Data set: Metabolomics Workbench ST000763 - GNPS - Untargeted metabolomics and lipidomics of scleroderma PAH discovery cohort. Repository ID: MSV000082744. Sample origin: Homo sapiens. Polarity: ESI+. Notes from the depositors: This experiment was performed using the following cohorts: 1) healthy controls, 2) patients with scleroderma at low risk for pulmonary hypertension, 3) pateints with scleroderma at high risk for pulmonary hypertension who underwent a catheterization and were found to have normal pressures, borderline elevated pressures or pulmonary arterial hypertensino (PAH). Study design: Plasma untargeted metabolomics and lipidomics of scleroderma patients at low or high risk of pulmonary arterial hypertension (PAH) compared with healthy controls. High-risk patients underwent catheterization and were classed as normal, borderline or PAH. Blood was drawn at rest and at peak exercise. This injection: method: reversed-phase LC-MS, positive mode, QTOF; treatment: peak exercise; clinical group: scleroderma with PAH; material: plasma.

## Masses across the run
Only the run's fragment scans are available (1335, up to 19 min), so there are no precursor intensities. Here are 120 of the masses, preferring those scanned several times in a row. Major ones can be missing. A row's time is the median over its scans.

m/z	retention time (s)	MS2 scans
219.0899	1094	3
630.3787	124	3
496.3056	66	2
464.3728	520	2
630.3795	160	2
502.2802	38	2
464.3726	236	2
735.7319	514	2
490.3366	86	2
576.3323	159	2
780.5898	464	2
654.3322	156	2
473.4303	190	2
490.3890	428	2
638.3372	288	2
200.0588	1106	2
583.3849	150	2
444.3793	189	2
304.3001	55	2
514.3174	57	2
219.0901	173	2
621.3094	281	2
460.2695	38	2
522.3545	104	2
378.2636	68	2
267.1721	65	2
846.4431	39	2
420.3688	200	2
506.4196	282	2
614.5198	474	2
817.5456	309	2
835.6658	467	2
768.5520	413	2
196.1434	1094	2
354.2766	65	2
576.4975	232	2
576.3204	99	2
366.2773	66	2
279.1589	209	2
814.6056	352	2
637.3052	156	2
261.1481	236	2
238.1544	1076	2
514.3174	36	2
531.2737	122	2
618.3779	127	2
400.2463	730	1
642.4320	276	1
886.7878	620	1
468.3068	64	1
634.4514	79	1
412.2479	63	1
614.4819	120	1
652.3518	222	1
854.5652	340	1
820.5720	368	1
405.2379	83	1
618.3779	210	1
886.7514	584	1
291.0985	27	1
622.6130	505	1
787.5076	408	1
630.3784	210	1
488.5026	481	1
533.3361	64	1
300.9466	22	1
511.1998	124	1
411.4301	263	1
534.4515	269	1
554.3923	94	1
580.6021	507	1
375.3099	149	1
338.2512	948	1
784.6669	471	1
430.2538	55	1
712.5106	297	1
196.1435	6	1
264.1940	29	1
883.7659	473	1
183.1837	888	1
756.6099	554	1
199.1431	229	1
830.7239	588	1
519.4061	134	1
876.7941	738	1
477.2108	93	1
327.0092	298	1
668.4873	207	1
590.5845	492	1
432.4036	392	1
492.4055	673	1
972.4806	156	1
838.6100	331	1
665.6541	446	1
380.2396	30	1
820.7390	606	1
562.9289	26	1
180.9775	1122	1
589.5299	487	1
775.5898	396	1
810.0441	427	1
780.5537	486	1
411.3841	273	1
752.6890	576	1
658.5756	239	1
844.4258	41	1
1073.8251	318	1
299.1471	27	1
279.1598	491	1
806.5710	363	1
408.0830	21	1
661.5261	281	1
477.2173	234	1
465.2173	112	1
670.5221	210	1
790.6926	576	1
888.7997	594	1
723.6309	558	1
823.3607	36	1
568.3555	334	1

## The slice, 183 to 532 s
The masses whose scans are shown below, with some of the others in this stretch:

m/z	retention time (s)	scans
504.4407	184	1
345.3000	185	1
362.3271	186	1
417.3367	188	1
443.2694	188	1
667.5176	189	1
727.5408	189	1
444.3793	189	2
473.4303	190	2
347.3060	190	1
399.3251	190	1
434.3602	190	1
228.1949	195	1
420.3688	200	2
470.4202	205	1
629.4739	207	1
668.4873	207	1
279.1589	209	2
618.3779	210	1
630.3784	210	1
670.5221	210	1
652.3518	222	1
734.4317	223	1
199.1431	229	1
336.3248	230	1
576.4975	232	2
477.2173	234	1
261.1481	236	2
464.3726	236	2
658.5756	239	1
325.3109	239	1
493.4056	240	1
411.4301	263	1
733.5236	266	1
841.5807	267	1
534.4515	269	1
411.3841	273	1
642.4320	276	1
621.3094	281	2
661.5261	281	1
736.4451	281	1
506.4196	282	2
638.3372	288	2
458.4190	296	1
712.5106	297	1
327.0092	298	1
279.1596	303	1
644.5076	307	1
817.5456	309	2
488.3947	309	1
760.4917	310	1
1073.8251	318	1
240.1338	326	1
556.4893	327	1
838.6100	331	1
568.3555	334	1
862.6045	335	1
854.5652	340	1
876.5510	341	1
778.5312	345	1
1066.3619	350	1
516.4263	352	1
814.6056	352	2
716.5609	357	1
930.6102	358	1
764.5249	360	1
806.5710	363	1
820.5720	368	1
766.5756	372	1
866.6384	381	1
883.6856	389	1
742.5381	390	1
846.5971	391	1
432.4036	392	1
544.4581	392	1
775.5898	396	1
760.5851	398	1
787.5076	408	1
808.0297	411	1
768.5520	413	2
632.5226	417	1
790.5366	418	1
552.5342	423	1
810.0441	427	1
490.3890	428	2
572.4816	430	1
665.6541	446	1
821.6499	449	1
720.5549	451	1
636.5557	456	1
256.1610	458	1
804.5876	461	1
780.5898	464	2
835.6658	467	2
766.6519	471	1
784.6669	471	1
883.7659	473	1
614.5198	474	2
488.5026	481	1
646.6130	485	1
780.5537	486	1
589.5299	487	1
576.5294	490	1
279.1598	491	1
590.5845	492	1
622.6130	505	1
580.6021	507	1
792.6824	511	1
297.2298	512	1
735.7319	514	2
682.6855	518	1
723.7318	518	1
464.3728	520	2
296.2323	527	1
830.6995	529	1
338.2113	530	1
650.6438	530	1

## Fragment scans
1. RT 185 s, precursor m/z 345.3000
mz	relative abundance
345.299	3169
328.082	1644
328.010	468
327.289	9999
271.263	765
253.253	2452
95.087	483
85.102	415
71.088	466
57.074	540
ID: A weak lead: MG 17:0, C20H40O4, [M+H]+. This scan alone may not settle the call. (p = 0.50).
Assigned peaks: 253.253 C17H33O+ (C3H8O3 lost) | 271.263 C17H35O2+ (C3H6O2 lost) | 327.289 C20H39O3+ (H2O lost) | 345.299 C20H41O4+ precursor

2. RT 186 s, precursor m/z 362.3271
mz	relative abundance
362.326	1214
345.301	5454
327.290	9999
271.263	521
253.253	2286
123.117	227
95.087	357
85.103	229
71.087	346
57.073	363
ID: Appears at about the same time as scan 1, and together they fit one molecule, C20H40O4, as [M+H]+ there and [M+NH4]+ here. Probably MG 17:0, C20H40O4, as [M+NH4]+. (p = 0.83).
Assigned peaks: 253.253 C17H33O+ | 271.263 C17H35O2+ (C3H9NO2 lost) | 327.290 C20H39O3+ (H2O + NH3 lost) | 345.301 C20H41O4+ (NH3 lost) | 362.326 C20H44NO4+ precursor

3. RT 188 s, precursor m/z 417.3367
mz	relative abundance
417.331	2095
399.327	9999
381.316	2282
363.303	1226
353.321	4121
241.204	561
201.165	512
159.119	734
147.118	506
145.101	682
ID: C27H45O3+; most likely C27H44O3 as [M+H]+. No structure assigned. (p = 0.79). Likely class: Steroids and steroid derivatives.
Assigned peaks: 145.101 C11H13+ | 147.118 C11H15+ | 353.321 C26H41+ (CH2O2 + H2O lost) | 381.316 C27H41O+ (2 H2O lost) | 399.327 C27H43O2+ (H2O lost)
Structure candidates for C27H44O3 [M+H]+, most likely first: DHCEO, CC(C)CCCC(C)C1CCC2C3=CC(=O)C4(O)CC(O)CCC4(C)C3CCC21C, p=0.06 | CC(C)CCCC(C)C1CCC2C3CC(=O)C4CC(=O)C(O)CC4(C)C3CCC12C, p=0.06 | CC(C)CCCC(C)C1CCC2C3C(=O)C(=O)C4CC(O)CCC4(C)C3CCC12C, p=0.06 | 2,22,25-trideoxyecdysone, CC(C)CCCC(C)C1CCC2(O)C3=CC(=O)C4CC(O)CCC4(C)C3CCC12C, p=0.05 | other, p=0.77

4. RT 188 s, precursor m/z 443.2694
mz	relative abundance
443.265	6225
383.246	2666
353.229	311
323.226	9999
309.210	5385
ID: Tentative formulas, best first: C20H45O6P2+, score 0.16. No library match.

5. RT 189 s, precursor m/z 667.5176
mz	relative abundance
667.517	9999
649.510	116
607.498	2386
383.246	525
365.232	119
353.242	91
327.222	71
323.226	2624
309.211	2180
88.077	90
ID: Mass differences fit C2H4O2 to 607.498. Tentative formulas, best first: C38H72N2O5P+, score 0.28. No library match.

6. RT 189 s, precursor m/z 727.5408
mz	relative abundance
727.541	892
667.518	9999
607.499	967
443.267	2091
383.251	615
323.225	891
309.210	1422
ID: Mass differences fit C2H4O2 to 667.518. Tentative formulas, best first: C38H81O8P2+, score 0.20. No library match.

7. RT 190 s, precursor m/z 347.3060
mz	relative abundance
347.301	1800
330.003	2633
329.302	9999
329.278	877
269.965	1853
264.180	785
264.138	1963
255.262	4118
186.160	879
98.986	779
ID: Best ion formula, uncertain: C20H44O2P+. This scan alone may not settle the call.

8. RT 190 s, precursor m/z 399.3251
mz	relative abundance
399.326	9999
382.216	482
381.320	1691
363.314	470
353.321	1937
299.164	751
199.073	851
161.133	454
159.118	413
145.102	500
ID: Elutes with scan 3, and together they fit one molecule, C27H44O3, as [M+H]+ there and [M+H-H2O]+ here. So this ion is probably C27H43O2+.

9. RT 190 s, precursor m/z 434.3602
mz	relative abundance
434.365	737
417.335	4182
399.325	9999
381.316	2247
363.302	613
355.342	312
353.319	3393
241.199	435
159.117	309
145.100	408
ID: C27H48NO3+; most likely C27H44O3 as [M+NH4]+. No structure assigned. (p = 0.92). Likely class: Steroids and steroid derivatives.
Assigned peaks: 353.319 C26H41+ | 381.316 C27H41O+ (2 H2O + NH3 lost) | 399.325 C27H43O2+ (H2O + NH3 lost) | 417.335 C27H45O3+ (NH3 lost) | 434.365 C27H48NO3+ precursor

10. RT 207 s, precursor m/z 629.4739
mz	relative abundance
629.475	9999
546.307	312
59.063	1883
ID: Composition C34H65N2O8+; not identified further. Another ion of the same compound would help confirm this.

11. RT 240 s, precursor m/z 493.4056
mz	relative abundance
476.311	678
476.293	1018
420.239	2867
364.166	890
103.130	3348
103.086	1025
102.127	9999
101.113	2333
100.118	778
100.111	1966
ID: By mass alone: 103.086 C4H11N2O+, 102.127 C6H16N+. No formula scored well. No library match.

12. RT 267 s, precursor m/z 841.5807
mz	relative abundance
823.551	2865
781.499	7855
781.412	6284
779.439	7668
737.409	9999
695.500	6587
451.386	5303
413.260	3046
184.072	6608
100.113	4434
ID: By mass alone: 100.113 C6H14N+. No formula scored well. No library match.

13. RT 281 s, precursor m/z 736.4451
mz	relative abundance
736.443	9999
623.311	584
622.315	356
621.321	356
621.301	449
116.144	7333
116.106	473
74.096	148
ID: Best formula C42H54FN9O2 as [M+H]+; not identified further.
Assigned peaks: 116.144 C7H18N+ | 736.443 C42H55FN9O2+ precursor

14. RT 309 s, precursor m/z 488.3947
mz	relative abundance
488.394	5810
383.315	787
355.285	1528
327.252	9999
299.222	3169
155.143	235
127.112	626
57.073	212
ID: Composition C27H54NO6+; not identified further. (p = 1.00). Likely class: Glycerolipids.
Assigned peaks: 127.112 C8H15O+ | 299.222 C17H31O4+ | 327.252 C19H35O4+ | 355.285 C21H39O4+ | 383.315 C23H43O4+ | 488.394 C27H54NO6+ precursor

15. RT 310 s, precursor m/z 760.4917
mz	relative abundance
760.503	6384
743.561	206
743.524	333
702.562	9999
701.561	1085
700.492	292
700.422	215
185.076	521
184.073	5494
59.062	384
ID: Level 4: C43H71NO8P+.
Assigned peaks: 184.073 C5H15NO4P+

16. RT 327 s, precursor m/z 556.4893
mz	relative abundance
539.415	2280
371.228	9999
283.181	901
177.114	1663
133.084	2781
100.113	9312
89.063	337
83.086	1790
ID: By mass alone: 100.113 C6H14N+, 83.086 C6H11+. No formula scored well. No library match.

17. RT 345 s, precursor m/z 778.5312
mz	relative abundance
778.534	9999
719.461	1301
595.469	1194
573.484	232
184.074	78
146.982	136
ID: Best ion formula, uncertain: C42H78NNaO8P+. (p = 0.51). Likely class: Glycerophospholipids.
Assigned peaks: 146.982 C2H5NaO4P+ | 573.484 C35H66NaO4+ | 719.461 C39H69NaO8P+ (C3H9N lost) | 778.534 C42H78NNaO8P+ precursor

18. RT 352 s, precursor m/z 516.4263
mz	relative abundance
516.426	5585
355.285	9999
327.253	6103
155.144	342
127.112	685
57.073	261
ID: Composition C29H58NO6+; not identified further. (p = 1.00). Likely class: Glycerolipids.
Assigned peaks: 127.112 C8H15O+ | 327.253 C19H35O4+ | 355.285 C21H39O4+ | 516.426 C29H58NO6+ precursor

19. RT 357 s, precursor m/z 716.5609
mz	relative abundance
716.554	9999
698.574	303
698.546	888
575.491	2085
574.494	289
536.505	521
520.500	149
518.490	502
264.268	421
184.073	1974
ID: ether phosphatidylcholine; PC O-32:2; C40H78NO7P; [M+H]+.
Assigned peaks: 184.073 C5H15NO4P+ | 264.268 C18H34N+ | 536.505 C34H66NO3+ | 574.494 C33H69NO4P+ | 698.546 C40H77NO6P+ (H2O lost) | 716.554 C40H79NO7P+ precursor

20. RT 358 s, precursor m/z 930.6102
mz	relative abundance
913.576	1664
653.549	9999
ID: phosphatidylinositol; PI 40:5; C49H85O13P; [M+NH4]+. Sum composition; the individual chains are not resolved.
Assigned peaks: 913.576 C49H86O13P+ (NH3 lost)

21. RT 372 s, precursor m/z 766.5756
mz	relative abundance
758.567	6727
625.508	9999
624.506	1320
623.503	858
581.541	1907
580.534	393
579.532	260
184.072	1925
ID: Composition C44H81NO7P+; not identified further. (p = 0.91). Likely class: Glycerophospholipids.
Assigned peaks: 184.072 C5H15NO4P+

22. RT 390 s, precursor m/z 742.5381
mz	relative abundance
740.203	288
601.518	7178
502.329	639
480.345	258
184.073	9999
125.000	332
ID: Composition C41H77NO8P+; not identified further. (p = 0.98). Likely class: Glycerophospholipids.
Assigned peaks: 184.073 C5H15NO4P+ | 502.329 C26H49NO6P+ | 601.518 C39H69O4+

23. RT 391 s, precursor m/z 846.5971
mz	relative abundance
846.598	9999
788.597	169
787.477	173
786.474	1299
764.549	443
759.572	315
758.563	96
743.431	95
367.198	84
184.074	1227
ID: Formula only (level 4): ion C49H85NO8P+; adduct uncertain.
Assigned peaks: 184.074 C5H15NO4P+ | 788.597 C47H83NO6P+ (C2H2O2 lost) | 846.598 C49H85NO8P+ precursor

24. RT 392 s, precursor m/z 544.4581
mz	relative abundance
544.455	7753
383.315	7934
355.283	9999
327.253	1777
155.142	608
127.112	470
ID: C31H62NO6+; most likely C31H58O6 as [M+NH4]+. No structure assigned. (p = 0.99). Likely class: Glycerolipids.
Assigned peaks: 127.112 C8H15O+ | 327.253 C19H35O4+ | 355.283 C21H39O4+ | 383.315 C23H43O4+ | 544.455 C31H62NO6+ precursor

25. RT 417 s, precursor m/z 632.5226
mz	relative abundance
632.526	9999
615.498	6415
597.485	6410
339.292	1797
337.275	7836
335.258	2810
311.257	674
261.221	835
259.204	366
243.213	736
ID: Composition C39H70NO5+; not identified further. (p = 1.00). Likely class: Glycerolipids.
Assigned peaks: 261.221 C18H29O+ | 311.257 C19H35O3+ | 335.258 C21H35O3+ | 337.275 C21H37O3+ | 339.292 C24H37N+• | 597.485 C39H65O4+ (H2O + NH3 lost) | 615.498 C39H67O5+ (NH3 lost) | 632.526 C39H70NO5+ precursor

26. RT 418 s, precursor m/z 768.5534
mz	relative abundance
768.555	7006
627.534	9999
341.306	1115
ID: Composition C43H79NO8P+; not identified further. (p = 0.99). Likely class: Glycerophospholipids.
Assigned peaks: 341.306 C21H41O3+ | 627.534 C41H71O4+ | 768.555 C43H79NO8P+ precursor

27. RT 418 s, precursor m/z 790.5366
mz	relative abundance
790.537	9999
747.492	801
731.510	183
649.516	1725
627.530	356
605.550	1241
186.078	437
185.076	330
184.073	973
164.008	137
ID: Composition C43H78NNaO8P+; not identified further. (p = 0.97). Likely class: Glycerophospholipids. Another ion of the same compound would help confirm this.
Assigned peaks: 164.008 C2H8NNaO4P+ | 649.516 C41H70NaO4+ | 747.492 C41H73NaO8P+ (C2H5N lost) | 790.537 C43H78NNaO8P+ precursor

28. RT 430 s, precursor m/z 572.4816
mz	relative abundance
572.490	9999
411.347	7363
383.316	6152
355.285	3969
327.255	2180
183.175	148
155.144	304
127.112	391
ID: Tentative formulas, best first: C33H67NO4P+, score 0.15. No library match.

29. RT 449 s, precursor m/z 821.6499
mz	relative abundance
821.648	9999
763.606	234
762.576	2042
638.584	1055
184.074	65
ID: C46H91N2NaO6P+; most likely C46H91N2O6P as [M+Na]+. No structure assigned. (p = 0.99). Likely class: Sphingolipids.
Assigned peaks: 638.584 C41H77NNaO2+ | 762.576 C43H82NNaO6P+ (C3H9N lost) | 763.606 C43H85N2NaO5P+ (C3H6O lost) | 821.648 C46H91N2NaO6P+ precursor

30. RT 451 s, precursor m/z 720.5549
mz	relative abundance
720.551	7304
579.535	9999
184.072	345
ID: PE 34:0, C39H78NO8P, [M+H]+; phosphatidylethanolamine by its class-specific fragments. Only the total of carbons and double bonds is known.
Assigned peaks: 579.535 C37H71O4+ | 720.551 C39H79NO8P+ precursor

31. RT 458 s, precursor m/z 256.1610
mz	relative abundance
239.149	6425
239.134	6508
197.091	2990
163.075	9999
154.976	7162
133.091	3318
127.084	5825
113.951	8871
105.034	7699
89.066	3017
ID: Mass differences fit NH3 to 239.134. No formula scored well. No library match.

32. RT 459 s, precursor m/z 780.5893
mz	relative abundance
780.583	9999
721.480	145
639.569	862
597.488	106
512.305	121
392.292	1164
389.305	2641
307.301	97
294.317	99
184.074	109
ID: Lipid PE O-40:5 (C45H82NO7P, [M+H]+), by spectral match. (ether phosphatidylethanolamine).
Assigned peaks: 184.074 C5H15NO4P+ | 294.317 C20H40N+ | 389.305 C25H41O3+ | 392.292 C20H43NO4P+ | 780.583 C45H83NO7P+ precursor

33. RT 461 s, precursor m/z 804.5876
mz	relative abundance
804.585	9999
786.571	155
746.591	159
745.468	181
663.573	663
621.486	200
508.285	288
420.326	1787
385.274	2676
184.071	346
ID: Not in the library, but it fragments like PE O-40:7 offset by +28.0313 = +C2H4. That gives C47H82NO7P ([M+H]+). The link is tentative.
Assigned peaks: 508.285 C27H43NO6P+ | 663.573 C45H75O3+ | 804.585 C47H83NO7P+ precursor

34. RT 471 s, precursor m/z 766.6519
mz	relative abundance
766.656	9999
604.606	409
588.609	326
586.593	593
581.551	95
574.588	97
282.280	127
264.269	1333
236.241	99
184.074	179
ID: Composition C46H88NO7+; not identified further. (p = 0.96).
Assigned peaks: 264.269 C18H34N+ | 282.280 C18H36NO+ | 581.551 C37H73O4+ | 586.593 C40H76NO+ | 588.609 C40H78NO+ | 604.606 C40H78NO2+ | 766.656 C46H88NO7+ precursor

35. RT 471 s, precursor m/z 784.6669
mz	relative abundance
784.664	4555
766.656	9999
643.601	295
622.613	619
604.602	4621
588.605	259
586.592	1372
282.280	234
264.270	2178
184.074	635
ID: Composition C46H90NO8+; not identified further. (p = 1.00). Likely class: Sphingolipids.
Assigned peaks: 264.270 C18H34N+ | 586.592 C40H76NO+ | 604.602 C40H78NO2+ | 622.613 C40H80NO3+ | 766.656 C46H88NO7+ (H2O lost) | 784.664 C46H90NO8+ precursor

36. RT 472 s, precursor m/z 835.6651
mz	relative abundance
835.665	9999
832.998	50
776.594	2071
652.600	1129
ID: Lipid SM 42:2;O2 (C47H93N2O6P, [M+Na]+); chains and positions are not fixed. (p = 0.99).
Assigned peaks: 776.594 C44H84NNaO6P+ (C3H9N lost) | 835.665 C47H93N2NaO6P+ precursor

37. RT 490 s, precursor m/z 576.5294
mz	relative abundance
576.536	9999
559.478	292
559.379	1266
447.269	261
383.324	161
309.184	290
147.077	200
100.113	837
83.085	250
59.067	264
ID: By mass alone: 100.113 C6H14N+, 83.085 C6H11+. No formula scored well. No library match.

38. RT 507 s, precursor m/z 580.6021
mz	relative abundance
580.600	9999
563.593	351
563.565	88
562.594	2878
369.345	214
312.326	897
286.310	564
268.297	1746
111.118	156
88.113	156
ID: C38H78NO2+; most likely C38H77NO2 as [M+H]+. No structure assigned. (p = 0.97).
Assigned peaks: 111.118 C8H15+ | 286.310 C18H40NO+ | 312.326 C20H42NO+ | 562.594 C38H76NO+ (H2O lost) | 580.600 C38H78NO2+ precursor
Structure candidates for C38H77NO2 [M+H]+, most likely first: N-[(2S,3R)-3-hydroxyoctadecan-2-yl]icosanamide, CCCCCCCCCCCCCCCCCCCC(=O)NC(C)C(O)CCCCCCCCCCCCCCC, p=0.29 | N-(1-hydroxyoctadecan-2-yl)icosanamide, CCCCCCCCCCCCCCCCCCCC(=O)NC(CO)CCCCCCCCCCCCCCCC, p=0.10 | other, p=0.61

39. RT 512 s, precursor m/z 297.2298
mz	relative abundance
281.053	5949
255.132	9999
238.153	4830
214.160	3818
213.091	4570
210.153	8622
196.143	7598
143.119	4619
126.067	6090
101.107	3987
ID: By mass alone: 143.119 C7H15N2O+, 101.107 C5H13N2+. No formula scored well. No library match.

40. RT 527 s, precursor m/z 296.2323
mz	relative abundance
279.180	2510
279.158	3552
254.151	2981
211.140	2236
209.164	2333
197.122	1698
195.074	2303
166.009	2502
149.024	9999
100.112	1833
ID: By mass alone: 100.112 C6H14N+. No formula scored well. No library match.

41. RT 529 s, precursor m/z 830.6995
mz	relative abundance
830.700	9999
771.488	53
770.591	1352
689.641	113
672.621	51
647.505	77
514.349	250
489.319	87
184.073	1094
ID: Lipid: PC O-40:1 (C48H96NO7P, [M+H]+).
Assigned peaks: 184.073 C5H15NO4P+ | 647.505 C36H72O7P+ | 689.641 C45H85O4+ | 830.700 C48H97NO7P+ precursor

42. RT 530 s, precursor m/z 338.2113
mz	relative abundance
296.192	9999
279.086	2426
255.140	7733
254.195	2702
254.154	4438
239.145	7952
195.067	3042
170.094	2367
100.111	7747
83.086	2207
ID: By mass alone: 83.086 C6H11+. No formula scored well. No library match.

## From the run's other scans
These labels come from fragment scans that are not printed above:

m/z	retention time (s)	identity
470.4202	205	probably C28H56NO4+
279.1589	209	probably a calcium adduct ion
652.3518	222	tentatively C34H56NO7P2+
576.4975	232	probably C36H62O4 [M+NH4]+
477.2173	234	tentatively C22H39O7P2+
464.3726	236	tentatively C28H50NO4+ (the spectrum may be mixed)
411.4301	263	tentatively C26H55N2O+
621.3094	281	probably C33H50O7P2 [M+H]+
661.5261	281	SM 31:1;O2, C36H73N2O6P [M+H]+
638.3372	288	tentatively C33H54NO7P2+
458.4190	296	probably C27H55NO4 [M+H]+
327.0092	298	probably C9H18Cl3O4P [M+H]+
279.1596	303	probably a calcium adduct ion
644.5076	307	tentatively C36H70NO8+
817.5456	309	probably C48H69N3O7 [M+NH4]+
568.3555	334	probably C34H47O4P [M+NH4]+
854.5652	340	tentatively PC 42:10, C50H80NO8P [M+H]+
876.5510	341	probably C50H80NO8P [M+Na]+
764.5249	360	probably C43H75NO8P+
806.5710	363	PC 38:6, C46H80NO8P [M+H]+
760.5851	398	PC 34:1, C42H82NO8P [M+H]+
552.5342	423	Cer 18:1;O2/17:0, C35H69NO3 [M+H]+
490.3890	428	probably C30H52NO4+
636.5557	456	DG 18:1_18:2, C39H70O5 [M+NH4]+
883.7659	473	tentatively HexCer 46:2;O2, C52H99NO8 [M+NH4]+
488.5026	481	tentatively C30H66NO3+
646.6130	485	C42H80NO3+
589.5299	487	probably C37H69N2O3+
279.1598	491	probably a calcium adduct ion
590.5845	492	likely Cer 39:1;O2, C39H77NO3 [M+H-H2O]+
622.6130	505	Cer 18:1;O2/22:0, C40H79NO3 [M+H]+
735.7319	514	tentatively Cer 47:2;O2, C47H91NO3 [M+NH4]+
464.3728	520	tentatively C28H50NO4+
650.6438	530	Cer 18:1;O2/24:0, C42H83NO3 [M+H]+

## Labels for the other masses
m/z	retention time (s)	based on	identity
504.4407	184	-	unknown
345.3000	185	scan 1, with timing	probably [M+H]+ of the molecule that gives 362.3271 (likely MG 17:0)
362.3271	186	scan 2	likely MG 17:0, C20H40O4 [M+NH4]+
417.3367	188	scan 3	probably C27H44O3 [M+H]+
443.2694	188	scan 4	unknown
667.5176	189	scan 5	unknown
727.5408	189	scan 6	unknown
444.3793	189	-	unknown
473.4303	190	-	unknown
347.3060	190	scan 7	tentatively C20H44O2P+
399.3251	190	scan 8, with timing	probably [M+H-H2O]+ of the molecule that gives 417.3367 (C27H44O3)
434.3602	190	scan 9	probably C27H44O3 [M+NH4]+
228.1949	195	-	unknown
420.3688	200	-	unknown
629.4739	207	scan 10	probably C34H65N2O8+
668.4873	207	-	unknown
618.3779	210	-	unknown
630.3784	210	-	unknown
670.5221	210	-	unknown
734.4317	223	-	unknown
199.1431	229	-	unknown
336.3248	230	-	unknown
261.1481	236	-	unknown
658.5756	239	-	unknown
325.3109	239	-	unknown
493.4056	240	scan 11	unknown
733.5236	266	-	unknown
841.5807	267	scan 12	unknown
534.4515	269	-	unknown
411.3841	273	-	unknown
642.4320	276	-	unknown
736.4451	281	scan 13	probably C42H54FN9O2 [M+H]+
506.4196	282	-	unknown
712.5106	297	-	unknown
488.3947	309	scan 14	C27H54NO6+
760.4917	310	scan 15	C43H71NO8P+
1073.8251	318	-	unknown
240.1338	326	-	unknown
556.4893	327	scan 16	unknown
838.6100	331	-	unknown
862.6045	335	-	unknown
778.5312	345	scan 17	tentatively C42H78NNaO8P+
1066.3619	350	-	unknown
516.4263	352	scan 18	C29H58NO6+
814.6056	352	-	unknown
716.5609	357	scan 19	PC O-32:2, C40H78NO7P [M+H]+
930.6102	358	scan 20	PI 40:5, C49H85O13P [M+NH4]+
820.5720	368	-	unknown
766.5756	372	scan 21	C44H81NO7P+
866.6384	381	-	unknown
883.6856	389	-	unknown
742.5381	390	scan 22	C41H77NO8P+
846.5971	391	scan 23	C49H85NO8P+
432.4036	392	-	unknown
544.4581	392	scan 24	probably C31H58O6 [M+NH4]+
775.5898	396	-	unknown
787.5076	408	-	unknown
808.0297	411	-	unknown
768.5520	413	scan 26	C43H79NO8P+
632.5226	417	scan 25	C39H70NO5+
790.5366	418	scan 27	probably C43H78NNaO8P+
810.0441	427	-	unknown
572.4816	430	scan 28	unknown
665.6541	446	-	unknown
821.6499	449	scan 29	probably C46H91N2O6P [M+Na]+
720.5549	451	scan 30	PE 34:0, C39H78NO8P [M+H]+
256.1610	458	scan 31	unknown
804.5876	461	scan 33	probably C47H82NO7P [M+H]+
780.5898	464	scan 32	putatively PE O-40:5, C45H82NO7P [M+H]+
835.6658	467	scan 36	SM 42:2;O2, C47H93N2O6P [M+Na]+
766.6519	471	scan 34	C46H88NO7+
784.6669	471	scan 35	C46H90NO8+
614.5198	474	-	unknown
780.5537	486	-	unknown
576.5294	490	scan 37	unknown
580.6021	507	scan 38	probably C38H77NO2 [M+H]+
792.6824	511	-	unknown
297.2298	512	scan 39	unknown
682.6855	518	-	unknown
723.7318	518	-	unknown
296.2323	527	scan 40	unknown
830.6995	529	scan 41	PC O-40:1, C48H96NO7P [M+H]+
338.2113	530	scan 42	unknown

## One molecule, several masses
- At 186 s, 2 masses probably come from one molecule, likely MG 17:0 (C20H40O4): 362.3271 [M+NH4]+ and 345.3000 [M+H]+.
- At 188 s, 2 masses probably come from one molecule, C27H44O3: 417.3367 [M+H]+ and 399.3251 [M+H-H2O]+.